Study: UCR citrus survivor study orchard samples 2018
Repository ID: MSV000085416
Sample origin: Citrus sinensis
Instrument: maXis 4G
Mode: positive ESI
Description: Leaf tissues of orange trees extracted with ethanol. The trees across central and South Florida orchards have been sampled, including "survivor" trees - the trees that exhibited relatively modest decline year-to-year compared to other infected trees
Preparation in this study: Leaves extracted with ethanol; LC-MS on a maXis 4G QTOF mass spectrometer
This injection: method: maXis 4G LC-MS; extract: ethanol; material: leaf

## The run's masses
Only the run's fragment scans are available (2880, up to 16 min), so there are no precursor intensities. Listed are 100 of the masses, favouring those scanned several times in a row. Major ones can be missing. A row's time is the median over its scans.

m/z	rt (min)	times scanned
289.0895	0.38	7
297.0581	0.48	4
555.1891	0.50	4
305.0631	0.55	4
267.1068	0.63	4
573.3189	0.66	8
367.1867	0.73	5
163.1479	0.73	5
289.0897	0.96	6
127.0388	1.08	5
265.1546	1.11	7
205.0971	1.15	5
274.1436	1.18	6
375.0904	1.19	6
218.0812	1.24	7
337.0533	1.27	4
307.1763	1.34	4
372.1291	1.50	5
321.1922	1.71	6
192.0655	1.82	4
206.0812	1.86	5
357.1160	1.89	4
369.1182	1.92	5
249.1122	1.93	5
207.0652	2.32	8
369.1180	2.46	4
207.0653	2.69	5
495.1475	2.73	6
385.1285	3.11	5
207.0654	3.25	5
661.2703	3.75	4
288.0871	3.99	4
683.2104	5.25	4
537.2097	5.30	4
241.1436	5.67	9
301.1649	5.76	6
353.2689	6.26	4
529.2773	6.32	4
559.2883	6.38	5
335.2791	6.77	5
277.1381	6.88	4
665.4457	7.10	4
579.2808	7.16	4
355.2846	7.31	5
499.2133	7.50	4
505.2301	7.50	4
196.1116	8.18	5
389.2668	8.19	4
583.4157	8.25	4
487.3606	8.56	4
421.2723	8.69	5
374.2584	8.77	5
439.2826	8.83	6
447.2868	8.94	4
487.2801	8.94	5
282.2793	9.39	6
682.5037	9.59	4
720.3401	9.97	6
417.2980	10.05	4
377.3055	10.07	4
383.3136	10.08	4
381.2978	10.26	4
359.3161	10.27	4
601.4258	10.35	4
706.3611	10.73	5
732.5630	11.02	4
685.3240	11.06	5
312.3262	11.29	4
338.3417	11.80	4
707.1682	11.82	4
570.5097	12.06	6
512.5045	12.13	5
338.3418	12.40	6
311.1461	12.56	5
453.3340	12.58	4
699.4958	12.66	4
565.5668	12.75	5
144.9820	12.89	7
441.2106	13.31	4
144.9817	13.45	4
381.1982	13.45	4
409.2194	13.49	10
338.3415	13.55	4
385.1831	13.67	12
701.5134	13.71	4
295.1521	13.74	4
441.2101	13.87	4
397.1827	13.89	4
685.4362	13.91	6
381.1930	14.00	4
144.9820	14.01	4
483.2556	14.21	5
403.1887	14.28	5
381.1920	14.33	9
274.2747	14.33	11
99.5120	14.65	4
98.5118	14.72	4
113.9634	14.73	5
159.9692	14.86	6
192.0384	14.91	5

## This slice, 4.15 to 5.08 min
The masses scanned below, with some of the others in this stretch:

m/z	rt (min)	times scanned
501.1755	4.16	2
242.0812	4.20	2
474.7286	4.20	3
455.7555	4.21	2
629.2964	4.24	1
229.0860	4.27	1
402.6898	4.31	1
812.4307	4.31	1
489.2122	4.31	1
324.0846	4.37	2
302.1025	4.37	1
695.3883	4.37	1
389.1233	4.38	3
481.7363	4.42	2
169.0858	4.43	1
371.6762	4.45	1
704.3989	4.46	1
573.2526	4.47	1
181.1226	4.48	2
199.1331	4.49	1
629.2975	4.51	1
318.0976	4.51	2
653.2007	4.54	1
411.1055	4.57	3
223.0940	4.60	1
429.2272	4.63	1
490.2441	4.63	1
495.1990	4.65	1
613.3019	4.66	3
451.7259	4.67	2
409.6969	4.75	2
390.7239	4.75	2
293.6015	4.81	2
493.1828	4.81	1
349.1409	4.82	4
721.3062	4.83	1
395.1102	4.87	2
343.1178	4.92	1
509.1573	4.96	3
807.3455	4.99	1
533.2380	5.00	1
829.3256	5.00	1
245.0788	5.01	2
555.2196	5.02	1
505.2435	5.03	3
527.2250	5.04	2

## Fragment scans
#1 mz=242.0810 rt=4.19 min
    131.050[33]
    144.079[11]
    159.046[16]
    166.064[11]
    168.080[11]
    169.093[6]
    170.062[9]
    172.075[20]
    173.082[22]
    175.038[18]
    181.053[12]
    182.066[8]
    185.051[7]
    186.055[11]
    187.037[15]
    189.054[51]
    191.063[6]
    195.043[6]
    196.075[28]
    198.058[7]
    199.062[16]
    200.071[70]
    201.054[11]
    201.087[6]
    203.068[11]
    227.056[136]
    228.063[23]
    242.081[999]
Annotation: The ion is C14H12NO3+. This scan alone may not settle the call.

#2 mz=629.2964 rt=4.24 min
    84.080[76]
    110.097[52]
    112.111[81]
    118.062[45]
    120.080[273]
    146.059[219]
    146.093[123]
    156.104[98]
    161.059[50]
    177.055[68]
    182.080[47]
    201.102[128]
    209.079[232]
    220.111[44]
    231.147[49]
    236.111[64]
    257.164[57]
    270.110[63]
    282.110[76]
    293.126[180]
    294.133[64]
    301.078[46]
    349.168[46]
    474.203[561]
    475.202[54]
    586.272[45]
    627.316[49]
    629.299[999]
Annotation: Tentative composition C35H41N4O7+.
Annotated peaks:
  84.080 C5H10N+
  110.097 C7H12N+
  112.111 C7H14N+
  120.080 C8H10N+
  146.059 C9H8NO+
  161.059 C10H9O2+
  177.055 C10H9O3+
  201.102 C12H13N2O+
  209.079 C9H11N3O3+•
  220.111 C16H14N+
  257.164 C16H21N2O+
  293.126 C15H19NO5+•
  294.133 C15H20NO5+
  301.078 C10H13N4O7+
  474.203 C27H28N3O5+ (C8H13NO2 lost)
  629.299 precursor

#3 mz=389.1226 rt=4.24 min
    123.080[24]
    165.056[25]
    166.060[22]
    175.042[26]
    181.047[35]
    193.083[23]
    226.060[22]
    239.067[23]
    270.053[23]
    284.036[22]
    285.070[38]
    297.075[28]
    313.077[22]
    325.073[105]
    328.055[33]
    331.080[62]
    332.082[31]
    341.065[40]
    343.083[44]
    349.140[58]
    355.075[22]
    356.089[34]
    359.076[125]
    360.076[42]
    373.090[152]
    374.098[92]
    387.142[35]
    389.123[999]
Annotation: The ion is C20H21O8+. This scan alone may not settle the call.

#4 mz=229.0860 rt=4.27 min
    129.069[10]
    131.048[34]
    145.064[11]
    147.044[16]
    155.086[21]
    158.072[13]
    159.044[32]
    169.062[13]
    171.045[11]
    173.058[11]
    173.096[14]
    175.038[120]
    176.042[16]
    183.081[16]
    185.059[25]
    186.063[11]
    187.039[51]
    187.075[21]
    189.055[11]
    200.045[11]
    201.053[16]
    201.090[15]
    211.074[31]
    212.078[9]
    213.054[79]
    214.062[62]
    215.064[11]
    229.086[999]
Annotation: C14H13O3+; most likely C14H12O3 as [M+H]+. No structure assigned.
Annotated peaks:
  129.069 C10H9+ (C4H4O3 lost)
  131.048 C9H7O+ (C5H6O2 lost)
  145.064 C10H9O+ (C4H4O2 lost)
  147.044 C9H7O2+ (C5H6O lost)
  155.086 C12H11+ (C2H2O3 lost)
  158.072 C11H10O+•
  159.044 C10H7O2+ (C4H6O lost)
  171.045 C11H7O2+ (C3H6O lost)
  173.096 C12H13O+ (C2O2 lost)
  175.038 C10H7O3+ (C4H6 lost)
  183.081 C13H11O+ (CH2O2 lost)
  185.059 C12H9O2+ (C2H4O lost)
  187.039 C11H7O3+ (C3H6 lost)
  187.075 C12H11O2+ (C2H2O lost)
  189.055 C11H9O3+ (C3H4 lost)
  201.090 C13H13O2+ (CO lost)
  211.074 C14H11O2+ (H2O lost)
  213.054 C13H9O3+ (CH4 lost)
  214.062 C13H10O3+•
  229.086 precursor
Chance of each structure for C14H12O3 [M+H]+:
  Seselin, CC1(C)C=Cc2c(ccc3ccc(=O)oc23)O1, p=0.19
  Xanthyletin, CC1(C)C=Cc2cc3ccc(=O)oc3cc2O1, p=0.11
  not listed, p=0.70

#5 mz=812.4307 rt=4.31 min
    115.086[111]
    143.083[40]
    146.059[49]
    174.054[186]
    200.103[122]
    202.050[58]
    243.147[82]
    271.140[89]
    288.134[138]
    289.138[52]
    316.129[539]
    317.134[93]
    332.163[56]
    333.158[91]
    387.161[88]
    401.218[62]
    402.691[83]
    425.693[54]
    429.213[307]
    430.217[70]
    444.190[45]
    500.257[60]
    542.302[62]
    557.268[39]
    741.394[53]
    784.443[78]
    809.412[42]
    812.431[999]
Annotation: Fragments with one fitting formula: 115.086 C5H11N2O+.

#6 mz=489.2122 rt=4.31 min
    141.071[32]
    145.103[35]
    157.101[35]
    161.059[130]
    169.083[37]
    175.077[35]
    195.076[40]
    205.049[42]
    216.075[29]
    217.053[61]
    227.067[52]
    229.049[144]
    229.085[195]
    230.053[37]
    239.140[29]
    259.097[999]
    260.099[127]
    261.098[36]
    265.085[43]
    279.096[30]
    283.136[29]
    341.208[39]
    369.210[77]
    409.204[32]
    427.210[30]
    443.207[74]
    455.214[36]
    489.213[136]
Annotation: The ion is C26H33O9+.
Annotated peaks:
  161.059 C10H9O2+
  205.049 C11H9O4+
  229.049 C13H9O4+
  229.085 C14H13O3+
  259.097 C15H15O4+
  265.085 C17H13O3+
  443.207 C25H31O7+ (CH2O2 lost)
  489.213 precursor

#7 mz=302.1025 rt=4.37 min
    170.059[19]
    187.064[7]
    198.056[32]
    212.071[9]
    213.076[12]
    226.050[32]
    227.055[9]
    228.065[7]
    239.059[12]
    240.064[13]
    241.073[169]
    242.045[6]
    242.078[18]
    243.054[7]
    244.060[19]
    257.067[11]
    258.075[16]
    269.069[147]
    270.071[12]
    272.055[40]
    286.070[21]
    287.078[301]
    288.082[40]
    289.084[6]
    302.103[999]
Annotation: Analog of 2-hydroxy-1,3-dimethoxy-10-methylacridin-9-one (COc1cc2c(c(OC)c1O)c(=O)c1ccccc1n2C); mass difference +15.9949, +O. Ion C16H16NO5+, neutral C16H15NO5. Most simply an extra oxygen (hydroxylated or oxidized form), position undetermined. The link is tentative.
Annotated peaks:
  170.059 C11H8NO+ (C5H8O4 lost)
  198.056 C12H8NO2+ (C4H8O3 lost)
  212.071 C13H10NO2+ (C3H6O3 lost)
  213.076 C10H13O5+ (C6H3N lost)
  226.050 C13H8NO3+ (C3H8O2 lost)
  228.065 C13H10NO3+ (C3H6O2 lost)
  241.073 C14H11NO3+•
  242.045 C13H8NO4+ (C3H8O lost)
  244.060 C13H10NO4+ (C3H6O lost)
  269.069 C15H11NO4+•
  272.055 C14H10NO5+ (C2H6 lost)
  287.078 C15H13NO5+•
  302.103 precursor

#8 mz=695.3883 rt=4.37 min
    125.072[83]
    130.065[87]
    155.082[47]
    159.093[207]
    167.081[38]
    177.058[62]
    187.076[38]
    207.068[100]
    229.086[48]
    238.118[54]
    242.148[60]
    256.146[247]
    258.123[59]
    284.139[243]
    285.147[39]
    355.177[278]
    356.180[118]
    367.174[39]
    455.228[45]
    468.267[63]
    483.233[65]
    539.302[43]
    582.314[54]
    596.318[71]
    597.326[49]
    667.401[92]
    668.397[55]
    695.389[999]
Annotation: Fragments with one fitting formula: 130.065 C9H8N+.

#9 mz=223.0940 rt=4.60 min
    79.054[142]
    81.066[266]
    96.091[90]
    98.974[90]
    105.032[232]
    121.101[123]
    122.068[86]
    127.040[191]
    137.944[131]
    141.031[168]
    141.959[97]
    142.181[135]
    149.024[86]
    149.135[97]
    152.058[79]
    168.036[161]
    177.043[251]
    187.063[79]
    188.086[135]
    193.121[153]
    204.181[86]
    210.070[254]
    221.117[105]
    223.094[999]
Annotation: The ion is C10H16NaO4+. This ion alone may not settle the call.

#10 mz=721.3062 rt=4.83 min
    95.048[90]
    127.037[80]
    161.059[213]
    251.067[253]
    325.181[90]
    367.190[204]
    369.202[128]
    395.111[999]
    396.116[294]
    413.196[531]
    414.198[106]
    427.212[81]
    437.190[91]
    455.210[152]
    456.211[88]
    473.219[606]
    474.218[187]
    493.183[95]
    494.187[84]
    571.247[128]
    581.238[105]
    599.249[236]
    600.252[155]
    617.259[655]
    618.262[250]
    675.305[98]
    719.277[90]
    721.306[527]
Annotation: Tentative formulas, best first: C38H49N4O6S2+, score 0.16.

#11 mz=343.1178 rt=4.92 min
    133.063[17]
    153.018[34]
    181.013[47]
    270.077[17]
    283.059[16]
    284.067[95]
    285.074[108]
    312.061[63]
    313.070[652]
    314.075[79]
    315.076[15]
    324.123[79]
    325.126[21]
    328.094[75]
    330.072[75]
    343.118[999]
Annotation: 6-Demethoxytangeretin, COc1ccc(-c2cc(=O)c3c(OC)cc(OC)c(OC)c3o2)cc1 or a close isomer (C19H18O6, [M+H]+).
Annotated peaks:
  153.018 C7H5O4+ (C12H14O2 lost)
  181.013 C8H5O5+ (C11H14O lost)
  284.067 C16H12O5+•
  313.070 C17H13O6+ (C2H6 lost)
  328.094 C18H16O6+•
  343.118 precursor
Chance of each structure for C19H18O6 [M+H]+:
  6-Demethoxytangeretin, COc1ccc(-c2cc(=O)c3c(OC)cc(OC)c(OC)c3o2)cc1, p=0.25
  Scutellarein tetramethyl ether, COc1ccc(-c2cc(=O)c3c(OC)c(OC)c(OC)cc3o2)cc1, p=0.08
  not listed, p=0.67

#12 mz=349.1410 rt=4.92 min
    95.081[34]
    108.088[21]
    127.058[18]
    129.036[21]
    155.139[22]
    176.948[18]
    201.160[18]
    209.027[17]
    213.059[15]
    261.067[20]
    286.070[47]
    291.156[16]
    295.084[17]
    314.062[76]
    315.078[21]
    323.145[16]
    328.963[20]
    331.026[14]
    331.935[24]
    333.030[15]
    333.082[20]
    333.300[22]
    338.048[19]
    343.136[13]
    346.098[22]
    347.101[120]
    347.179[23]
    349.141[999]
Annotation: The ion is C20H22NaO4+. This ion alone may not settle the call.

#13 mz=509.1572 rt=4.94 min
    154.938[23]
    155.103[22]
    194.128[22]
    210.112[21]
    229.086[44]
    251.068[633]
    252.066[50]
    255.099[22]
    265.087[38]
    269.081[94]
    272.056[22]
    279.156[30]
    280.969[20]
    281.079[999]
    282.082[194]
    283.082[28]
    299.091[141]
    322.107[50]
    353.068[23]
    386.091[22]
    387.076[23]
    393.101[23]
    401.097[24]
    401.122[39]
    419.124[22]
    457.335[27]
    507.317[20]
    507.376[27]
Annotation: C29H26NaO7+; most likely C29H26O7 as [M+Na]+. No structure assigned. This scan alone may not settle the call.
Annotated peaks:
  229.086 C14H13O3+
  251.068 C14H12NaO3+
  269.081 C16H13O4+
  281.079 C15H14NaO4+
  299.091 C17H15O5+

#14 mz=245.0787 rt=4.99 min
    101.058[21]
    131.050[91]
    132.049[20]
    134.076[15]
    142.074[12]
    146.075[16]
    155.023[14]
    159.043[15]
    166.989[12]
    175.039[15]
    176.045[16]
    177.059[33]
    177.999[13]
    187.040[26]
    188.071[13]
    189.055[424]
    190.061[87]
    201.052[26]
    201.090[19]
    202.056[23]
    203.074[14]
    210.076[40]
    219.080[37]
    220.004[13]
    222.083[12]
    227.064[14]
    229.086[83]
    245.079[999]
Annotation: Tentative composition C12H14NaO4+. This scan alone may not settle the call.
Annotated peaks:
  131.050 C9H7O+ (C3H7NaO3 lost)
  189.055 C11H9O3+
  201.052 C10H10NaO3+ (C2H4O lost)
  245.079 precursor

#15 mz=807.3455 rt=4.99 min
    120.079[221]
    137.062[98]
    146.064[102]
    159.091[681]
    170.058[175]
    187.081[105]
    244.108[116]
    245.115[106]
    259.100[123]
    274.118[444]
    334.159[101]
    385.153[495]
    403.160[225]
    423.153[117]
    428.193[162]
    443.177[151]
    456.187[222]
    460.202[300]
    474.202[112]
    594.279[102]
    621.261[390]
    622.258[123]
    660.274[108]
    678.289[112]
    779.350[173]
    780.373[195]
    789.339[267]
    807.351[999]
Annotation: Neutral losses: CO to 779.350. Fragments with one fitting formula: 159.091 C10H11N2+.

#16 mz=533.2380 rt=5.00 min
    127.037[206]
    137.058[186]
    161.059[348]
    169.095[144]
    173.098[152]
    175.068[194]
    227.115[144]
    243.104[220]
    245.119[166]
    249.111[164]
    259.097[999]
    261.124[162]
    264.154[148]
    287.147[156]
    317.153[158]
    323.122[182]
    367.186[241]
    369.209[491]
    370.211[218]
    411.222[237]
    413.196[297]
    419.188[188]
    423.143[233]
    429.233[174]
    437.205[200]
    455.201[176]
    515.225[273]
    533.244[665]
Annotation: Unknown.

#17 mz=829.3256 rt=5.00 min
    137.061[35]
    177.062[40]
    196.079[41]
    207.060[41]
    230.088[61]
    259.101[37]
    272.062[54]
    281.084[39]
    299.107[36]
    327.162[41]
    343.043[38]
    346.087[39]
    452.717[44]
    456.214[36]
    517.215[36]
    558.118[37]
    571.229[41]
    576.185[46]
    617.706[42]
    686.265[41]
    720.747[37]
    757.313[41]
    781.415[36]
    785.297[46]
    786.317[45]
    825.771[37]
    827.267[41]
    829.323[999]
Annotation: C42H46N8NaO9+; most likely C42H46N8O9 as [M+Na]+. No structure assigned. This ion alone may not settle the call.
Annotated peaks:
  230.088 C7H12N5O4+
  259.101 C7H16N4NaO5+
  272.062 C8H10N5O6+
  327.162 C9H23N6O7+
  686.265 C33H39N6NaO9+•
  829.323 precursor

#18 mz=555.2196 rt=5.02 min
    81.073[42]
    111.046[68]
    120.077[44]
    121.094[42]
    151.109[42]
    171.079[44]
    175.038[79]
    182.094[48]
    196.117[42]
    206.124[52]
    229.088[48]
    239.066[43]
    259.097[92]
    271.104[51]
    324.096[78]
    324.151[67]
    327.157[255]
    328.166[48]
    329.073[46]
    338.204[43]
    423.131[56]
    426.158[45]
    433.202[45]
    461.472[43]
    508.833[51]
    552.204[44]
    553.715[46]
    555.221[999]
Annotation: Tentative composition C28H36NaO10+. This scan alone may not settle the call.

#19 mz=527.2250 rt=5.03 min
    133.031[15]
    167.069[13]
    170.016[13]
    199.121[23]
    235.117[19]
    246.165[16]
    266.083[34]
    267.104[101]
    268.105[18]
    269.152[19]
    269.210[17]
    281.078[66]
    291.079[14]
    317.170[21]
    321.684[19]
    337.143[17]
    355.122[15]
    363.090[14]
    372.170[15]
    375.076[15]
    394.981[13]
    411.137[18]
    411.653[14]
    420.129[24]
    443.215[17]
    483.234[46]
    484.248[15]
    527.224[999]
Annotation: Tentative composition C27H36NaO9+. This scan alone may not settle the call.

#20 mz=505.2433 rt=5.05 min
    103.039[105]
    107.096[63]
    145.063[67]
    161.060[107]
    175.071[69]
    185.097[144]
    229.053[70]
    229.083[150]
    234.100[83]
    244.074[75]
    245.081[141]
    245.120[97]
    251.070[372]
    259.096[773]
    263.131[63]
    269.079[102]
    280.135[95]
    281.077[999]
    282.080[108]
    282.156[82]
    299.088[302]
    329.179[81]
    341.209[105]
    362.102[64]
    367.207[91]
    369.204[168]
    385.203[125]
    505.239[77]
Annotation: The ion is C27H37O9+. This scan alone may not settle the call.

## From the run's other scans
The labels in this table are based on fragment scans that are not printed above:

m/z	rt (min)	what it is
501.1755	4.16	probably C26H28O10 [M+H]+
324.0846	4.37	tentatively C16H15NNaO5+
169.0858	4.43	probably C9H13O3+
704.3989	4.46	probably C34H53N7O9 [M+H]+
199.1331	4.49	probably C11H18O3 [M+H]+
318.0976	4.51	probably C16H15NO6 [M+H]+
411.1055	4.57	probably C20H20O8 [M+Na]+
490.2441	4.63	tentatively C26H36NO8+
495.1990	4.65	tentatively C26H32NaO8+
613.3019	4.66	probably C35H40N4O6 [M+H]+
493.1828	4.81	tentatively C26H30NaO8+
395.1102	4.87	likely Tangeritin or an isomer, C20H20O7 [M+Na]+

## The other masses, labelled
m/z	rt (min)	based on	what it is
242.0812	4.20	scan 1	probably C14H12NO3+
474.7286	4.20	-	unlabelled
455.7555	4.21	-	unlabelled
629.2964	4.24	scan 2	tentatively C35H41N4O7+
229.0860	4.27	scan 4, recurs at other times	probably C14H12O3 [M+H]+ (perhaps background, or a peak's tail)
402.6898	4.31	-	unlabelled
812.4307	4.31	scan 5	unlabelled
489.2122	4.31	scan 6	C26H33O9+
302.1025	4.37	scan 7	C16H16NO5+
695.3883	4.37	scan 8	unlabelled
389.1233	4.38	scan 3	probably C20H21O8+
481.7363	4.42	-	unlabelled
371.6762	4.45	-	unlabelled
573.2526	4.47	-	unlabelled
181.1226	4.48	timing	probably [M+H-H2O]+ of the molecule that gives 199.1331 (C11H18O3)
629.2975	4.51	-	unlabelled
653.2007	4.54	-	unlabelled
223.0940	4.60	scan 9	probably C10H16NaO4+
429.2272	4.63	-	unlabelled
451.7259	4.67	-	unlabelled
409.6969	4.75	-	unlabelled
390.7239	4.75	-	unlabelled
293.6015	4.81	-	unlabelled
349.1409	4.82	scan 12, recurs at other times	probably C20H22NaO4+ (perhaps background, or a peak's tail)
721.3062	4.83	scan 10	unlabelled
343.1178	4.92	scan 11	6-Demethoxytangeretin or an isomer, C19H18O6 [M+H]+
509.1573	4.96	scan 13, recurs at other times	probably C29H26O7 [M+Na]+ (perhaps background, or a peak's tail)
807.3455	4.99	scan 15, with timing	probably [M+H]+ of the molecule that gives 829.3256 (C42H46N8O9)
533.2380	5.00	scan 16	unlabelled
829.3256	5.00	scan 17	probably C42H46N8O9 [M+Na]+
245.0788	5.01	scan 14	tentatively C12H14NaO4+
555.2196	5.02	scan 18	tentatively C28H36NaO10+
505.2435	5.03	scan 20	probably C27H37O9+
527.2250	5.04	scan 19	tentatively C27H36NaO9+

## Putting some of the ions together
- At 4.49 min, 2 masses probably come from one molecule, C11H18O3: 199.1331 [M+H]+ and 181.1226 [M+H-H2O]+.
- At 5.00 min, 2 masses probably come from one molecule, C42H46N8O9: 829.3256 [M+Na]+ and 807.3455 [M+H]+.